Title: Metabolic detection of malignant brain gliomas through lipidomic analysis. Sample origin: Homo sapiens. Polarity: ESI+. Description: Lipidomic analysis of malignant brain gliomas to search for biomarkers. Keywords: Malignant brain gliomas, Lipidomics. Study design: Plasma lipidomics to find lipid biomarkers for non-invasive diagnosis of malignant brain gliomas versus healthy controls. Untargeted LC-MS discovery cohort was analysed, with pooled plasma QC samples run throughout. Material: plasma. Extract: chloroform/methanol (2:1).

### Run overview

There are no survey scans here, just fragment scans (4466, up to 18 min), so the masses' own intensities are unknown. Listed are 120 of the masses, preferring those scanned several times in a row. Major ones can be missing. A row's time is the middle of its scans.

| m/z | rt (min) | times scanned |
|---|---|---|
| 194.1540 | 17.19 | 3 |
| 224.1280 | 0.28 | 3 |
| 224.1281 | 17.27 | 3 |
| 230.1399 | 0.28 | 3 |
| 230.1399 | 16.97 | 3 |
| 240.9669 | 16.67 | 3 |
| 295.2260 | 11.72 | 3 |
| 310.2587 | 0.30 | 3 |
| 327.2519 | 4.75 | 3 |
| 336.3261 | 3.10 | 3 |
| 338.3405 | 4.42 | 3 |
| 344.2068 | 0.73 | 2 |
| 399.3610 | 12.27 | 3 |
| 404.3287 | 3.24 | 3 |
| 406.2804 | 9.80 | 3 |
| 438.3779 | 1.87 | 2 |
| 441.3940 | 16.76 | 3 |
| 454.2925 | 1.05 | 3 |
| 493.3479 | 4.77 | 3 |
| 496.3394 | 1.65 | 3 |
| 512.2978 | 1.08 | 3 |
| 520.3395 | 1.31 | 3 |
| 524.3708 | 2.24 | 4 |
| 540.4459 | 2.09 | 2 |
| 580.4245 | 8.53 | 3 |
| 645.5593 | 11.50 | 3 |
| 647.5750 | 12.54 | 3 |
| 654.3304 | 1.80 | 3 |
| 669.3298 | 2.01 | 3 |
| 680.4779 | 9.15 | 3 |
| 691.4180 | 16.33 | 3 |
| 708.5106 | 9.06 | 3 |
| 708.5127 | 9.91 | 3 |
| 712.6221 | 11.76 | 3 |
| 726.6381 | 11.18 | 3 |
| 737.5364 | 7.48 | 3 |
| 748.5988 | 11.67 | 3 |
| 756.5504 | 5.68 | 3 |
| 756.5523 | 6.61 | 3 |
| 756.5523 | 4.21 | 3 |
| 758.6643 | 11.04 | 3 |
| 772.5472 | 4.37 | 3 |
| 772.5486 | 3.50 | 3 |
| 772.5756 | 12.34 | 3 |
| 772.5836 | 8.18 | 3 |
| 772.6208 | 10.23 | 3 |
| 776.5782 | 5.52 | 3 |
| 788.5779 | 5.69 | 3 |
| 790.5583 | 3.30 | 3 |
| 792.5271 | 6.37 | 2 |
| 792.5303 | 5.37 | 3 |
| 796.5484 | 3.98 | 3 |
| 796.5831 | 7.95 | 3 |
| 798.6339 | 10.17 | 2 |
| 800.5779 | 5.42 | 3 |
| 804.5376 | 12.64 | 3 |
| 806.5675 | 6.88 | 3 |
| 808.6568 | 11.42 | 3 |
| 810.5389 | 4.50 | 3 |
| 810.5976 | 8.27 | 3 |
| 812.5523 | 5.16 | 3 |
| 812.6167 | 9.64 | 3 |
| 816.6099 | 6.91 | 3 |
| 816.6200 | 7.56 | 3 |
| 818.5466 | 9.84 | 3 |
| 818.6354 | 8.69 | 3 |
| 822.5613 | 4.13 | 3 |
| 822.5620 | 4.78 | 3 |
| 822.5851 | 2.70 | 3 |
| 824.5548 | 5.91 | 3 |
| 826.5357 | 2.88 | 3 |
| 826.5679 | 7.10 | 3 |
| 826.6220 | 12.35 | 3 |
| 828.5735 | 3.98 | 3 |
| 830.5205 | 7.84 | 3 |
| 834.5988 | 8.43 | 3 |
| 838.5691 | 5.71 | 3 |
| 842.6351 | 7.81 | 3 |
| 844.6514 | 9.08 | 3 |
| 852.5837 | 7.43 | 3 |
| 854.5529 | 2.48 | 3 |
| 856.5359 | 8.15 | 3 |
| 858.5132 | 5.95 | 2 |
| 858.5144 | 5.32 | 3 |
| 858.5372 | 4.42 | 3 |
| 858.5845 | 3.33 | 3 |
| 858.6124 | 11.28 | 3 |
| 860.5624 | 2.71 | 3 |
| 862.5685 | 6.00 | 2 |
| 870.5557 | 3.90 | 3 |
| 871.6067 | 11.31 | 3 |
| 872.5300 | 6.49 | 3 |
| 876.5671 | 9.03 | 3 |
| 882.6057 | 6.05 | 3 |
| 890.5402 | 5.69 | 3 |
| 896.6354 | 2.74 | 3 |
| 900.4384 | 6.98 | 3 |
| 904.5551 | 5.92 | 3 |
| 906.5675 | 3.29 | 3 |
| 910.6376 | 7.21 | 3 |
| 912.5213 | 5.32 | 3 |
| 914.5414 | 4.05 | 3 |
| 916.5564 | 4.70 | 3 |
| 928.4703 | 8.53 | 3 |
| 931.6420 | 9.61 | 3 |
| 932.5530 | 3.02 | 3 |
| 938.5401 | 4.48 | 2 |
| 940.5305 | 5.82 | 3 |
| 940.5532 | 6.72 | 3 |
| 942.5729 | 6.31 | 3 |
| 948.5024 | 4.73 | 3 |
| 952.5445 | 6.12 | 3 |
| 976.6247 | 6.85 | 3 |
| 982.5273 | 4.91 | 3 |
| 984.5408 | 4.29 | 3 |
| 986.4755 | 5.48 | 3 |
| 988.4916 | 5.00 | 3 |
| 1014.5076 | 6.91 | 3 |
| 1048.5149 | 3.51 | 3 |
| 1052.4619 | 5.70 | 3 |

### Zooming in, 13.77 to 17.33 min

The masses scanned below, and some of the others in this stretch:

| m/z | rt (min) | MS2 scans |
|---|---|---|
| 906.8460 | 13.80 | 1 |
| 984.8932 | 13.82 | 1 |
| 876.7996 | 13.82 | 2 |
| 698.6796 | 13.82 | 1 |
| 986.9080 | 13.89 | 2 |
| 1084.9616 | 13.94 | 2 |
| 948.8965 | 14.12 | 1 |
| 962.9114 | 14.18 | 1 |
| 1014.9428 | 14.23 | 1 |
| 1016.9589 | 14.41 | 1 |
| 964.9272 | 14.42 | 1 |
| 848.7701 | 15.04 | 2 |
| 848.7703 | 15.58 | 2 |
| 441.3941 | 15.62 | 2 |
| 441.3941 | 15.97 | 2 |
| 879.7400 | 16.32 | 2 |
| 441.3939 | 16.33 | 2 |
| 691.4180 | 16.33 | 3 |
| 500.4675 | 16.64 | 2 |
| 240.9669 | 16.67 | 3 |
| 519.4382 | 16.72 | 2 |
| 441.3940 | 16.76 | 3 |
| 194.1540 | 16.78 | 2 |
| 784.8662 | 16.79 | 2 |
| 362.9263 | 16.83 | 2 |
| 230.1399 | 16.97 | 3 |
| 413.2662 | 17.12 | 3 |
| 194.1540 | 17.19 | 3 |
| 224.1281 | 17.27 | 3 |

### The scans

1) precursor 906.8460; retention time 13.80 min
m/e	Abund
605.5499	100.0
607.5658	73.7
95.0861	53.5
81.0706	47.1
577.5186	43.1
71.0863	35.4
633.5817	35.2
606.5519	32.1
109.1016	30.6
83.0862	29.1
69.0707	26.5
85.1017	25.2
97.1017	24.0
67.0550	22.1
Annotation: Ion formula C57H112NO6+; adduct and structure open. (p = 1.00). Class: Glycerolipids.
Peaks: 633.5817 = C41H77O4+; 607.5658 = C39H75O4+; 605.5499 = C39H73O4+; 577.5186 = C37H69O4+; 109.1016 = C8H13+; 97.1017 = C7H13+; 95.0861 = C7H11+; 85.1017 = C6H13+; 83.0862 = C6H11+; 81.0706 = C6H9+; 71.0863 = C5H11+; 69.0707 = C5H9+; 67.0550 = C5H7+

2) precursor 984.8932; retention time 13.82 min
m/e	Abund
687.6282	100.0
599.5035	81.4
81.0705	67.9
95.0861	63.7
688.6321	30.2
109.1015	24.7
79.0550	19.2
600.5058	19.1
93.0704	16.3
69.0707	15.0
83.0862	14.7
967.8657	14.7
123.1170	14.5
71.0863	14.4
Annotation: Level 3: TG 60:4 | C63H114O6 | [M+NH4]+. Only the total of carbons and double bonds is known.
Peaks: 967.8657 = C63H115O6+ (loss of NH3); 687.6282 = C45H83O4+; 599.5035 = C39H67O4+; 123.1170 = C9H15+; 109.1015 = C8H13+; 95.0861 = C7H11+; 93.0704 = C7H9+; 83.0862 = C6H11+; 81.0705 = C6H9+; 79.0550 = C6H7+; 71.0863 = C5H11+; 69.0707 = C5H9+

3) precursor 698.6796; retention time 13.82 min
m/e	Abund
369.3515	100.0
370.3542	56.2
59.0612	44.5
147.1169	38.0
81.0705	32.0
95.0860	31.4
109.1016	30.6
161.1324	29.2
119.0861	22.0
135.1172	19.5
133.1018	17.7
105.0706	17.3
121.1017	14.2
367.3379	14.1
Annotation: cholesteryl ester; CE 20:0; C47H84O2; [M+NH4]+. The spectrum gives chain length, not branching or attachment site.
Peaks: 369.3515 = C27H45+; 367.3379 = C27H43+; 161.1324 = C12H17+; 147.1169 = C11H15+; 135.1172 = C10H15+; 133.1018 = C10H13+; 121.1017 = C9H13+; 119.0861 = C9H11+; 109.1016 = C8H13+; 105.0706 = C8H9+; 95.0860 = C7H11+; 81.0705 = C6H9+

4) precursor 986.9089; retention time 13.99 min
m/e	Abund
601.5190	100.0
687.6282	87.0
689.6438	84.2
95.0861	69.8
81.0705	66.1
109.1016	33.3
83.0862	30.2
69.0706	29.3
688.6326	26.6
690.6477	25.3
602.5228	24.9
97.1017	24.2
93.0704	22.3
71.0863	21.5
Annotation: Lipid: TG 60:3 (C63H116O6, [M+NH4]+). Only the total of carbons and double bonds is known.
Peaks: 689.6438 = C45H85O4+; 687.6282 = C45H83O4+; 601.5190 = C39H69O4+; 109.1016 = C8H13+; 97.1017 = C7H13+; 95.0861 = C7H11+; 93.0704 = C7H9+; 83.0862 = C6H11+; 81.0705 = C6H9+; 71.0863 = C5H11+; 69.0706 = C5H9+

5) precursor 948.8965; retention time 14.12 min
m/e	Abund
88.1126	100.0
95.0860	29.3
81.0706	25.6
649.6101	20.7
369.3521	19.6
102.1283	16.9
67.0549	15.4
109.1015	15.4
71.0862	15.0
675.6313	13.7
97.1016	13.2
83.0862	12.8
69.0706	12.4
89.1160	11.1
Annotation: Ion formula C60H118NO6+; adduct and structure open. (p = 0.99). Class: Glycerolipids.
Peaks: 675.6313 = C44H83O4+; 649.6101 = C42H81O4+; 369.3521 = C27H45+; 109.1015 = C8H13+; 97.1016 = C7H13+; 95.0860 = C7H11+; 83.0862 = C6H11+; 81.0706 = C6H9+; 71.0862 = C5H11+; 69.0706 = C5H9+; 67.0549 = C5H7+

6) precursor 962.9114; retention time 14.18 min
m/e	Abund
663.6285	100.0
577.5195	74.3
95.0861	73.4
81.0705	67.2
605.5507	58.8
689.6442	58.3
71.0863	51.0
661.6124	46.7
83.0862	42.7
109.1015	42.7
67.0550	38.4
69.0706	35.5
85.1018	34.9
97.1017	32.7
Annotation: Level 3: TG 58:1 | C61H116O6 | [M+NH4]+. Only the total of carbons and double bonds is known.
Peaks: 689.6442 = C45H85O4+; 663.6285 = C43H83O4+; 661.6124 = C43H81O4+; 605.5507 = C39H73O4+; 577.5195 = C37H69O4+; 109.1015 = C8H13+; 97.1017 = C7H13+; 95.0861 = C7H11+; 85.1018 = C6H13+; 83.0862 = C6H11+; 81.0705 = C6H9+; 71.0863 = C5H11+; 69.0706 = C5H9+; 67.0550 = C5H7+

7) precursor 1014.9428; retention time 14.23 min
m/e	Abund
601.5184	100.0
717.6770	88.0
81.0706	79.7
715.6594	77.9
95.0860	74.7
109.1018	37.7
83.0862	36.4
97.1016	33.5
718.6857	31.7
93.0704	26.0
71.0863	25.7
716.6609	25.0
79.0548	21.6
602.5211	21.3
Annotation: Ion formula C65H124NO6+; adduct and structure open. (p = 0.99). Class: Glycerolipids.
Peaks: 717.6770 = C47H89O4+; 715.6594 = C47H87O4+; 601.5184 = C39H69O4+; 109.1018 = C8H13+; 97.1016 = C7H13+; 95.0860 = C7H11+; 93.0704 = C7H9+; 83.0862 = C6H11+; 81.0706 = C6H9+; 79.0548 = C6H7+; 71.0863 = C5H11+

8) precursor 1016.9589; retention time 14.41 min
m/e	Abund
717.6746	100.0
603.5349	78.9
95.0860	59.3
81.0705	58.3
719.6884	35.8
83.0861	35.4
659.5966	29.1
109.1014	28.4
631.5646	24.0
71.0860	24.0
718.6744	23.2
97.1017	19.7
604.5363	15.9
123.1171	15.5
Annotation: Ion formula C65H126NO6+; adduct and structure open. (p = 0.99). Class: Glycerolipids.
Peaks: 719.6884 = C47H91O4+; 718.6744 = C46H88NO4+; 717.6746 = C47H89O4+; 659.5966 = C43H79O4+; 631.5646 = C41H75O4+; 603.5349 = C39H71O4+; 123.1171 = C9H15+; 109.1014 = C8H13+; 97.1017 = C7H13+; 95.0860 = C7H11+; 83.0861 = C6H11+; 81.0705 = C6H9+; 71.0860 = C5H11+

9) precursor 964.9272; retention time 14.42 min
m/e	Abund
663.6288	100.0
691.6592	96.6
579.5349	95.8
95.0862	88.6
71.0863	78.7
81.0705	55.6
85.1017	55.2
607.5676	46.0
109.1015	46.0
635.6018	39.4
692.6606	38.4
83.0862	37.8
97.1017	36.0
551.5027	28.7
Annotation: Ion formula C61H122NO6+; adduct and structure open. (p = 0.98). Class: Glycerolipids.
Peaks: 691.6592 = C45H87O4+; 663.6288 = C43H83O4+; 635.6018 = C41H79O4+; 607.5676 = C39H75O4+; 579.5349 = C37H71O4+; 551.5027 = C35H67O4+; 109.1015 = C8H13+; 97.1017 = C7H13+; 95.0862 = C7H11+; 85.1017 = C6H13+; 83.0862 = C6H11+; 81.0705 = C6H9+; 71.0863 = C5H11+

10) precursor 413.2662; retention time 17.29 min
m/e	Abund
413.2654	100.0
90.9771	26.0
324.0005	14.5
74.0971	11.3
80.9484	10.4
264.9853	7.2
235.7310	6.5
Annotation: Best ion formula, uncertain: C24H38NaO4+. This scan alone may not settle the call.

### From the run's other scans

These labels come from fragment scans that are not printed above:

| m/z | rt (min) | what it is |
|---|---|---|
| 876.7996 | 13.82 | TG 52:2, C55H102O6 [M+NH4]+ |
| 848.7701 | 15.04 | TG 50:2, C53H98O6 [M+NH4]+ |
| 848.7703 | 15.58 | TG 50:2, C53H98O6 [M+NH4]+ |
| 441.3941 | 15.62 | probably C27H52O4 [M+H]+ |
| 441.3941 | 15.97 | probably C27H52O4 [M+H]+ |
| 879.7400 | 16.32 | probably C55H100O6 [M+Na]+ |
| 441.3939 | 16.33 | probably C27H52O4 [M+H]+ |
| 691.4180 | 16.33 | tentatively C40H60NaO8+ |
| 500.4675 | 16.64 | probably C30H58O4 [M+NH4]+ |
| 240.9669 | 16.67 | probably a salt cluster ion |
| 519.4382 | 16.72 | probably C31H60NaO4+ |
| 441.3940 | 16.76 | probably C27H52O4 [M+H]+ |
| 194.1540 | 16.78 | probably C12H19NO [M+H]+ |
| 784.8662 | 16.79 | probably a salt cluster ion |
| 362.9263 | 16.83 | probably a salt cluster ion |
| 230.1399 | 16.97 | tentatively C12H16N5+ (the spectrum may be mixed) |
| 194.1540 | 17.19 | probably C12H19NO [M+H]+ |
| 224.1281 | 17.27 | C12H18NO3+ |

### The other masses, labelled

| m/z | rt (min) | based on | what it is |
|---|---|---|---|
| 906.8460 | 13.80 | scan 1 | C57H112NO6+ |
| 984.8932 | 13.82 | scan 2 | TG 60:4, C63H114O6 [M+NH4]+ |
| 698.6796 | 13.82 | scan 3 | CE 20:0, C47H84O2 [M+NH4]+ |
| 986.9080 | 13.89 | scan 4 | TG 60:3, C63H116O6 [M+NH4]+ |
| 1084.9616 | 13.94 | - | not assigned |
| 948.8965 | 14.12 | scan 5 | C60H118NO6+ |
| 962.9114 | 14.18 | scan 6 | TG 58:1, C61H116O6 [M+NH4]+ |
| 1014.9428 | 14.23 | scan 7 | C65H124NO6+ |
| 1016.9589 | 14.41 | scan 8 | C65H126NO6+ |
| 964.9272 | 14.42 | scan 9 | C61H122NO6+ |
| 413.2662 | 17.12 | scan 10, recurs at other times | tentatively C24H38NaO4+ (perhaps background, or a peak's tail) |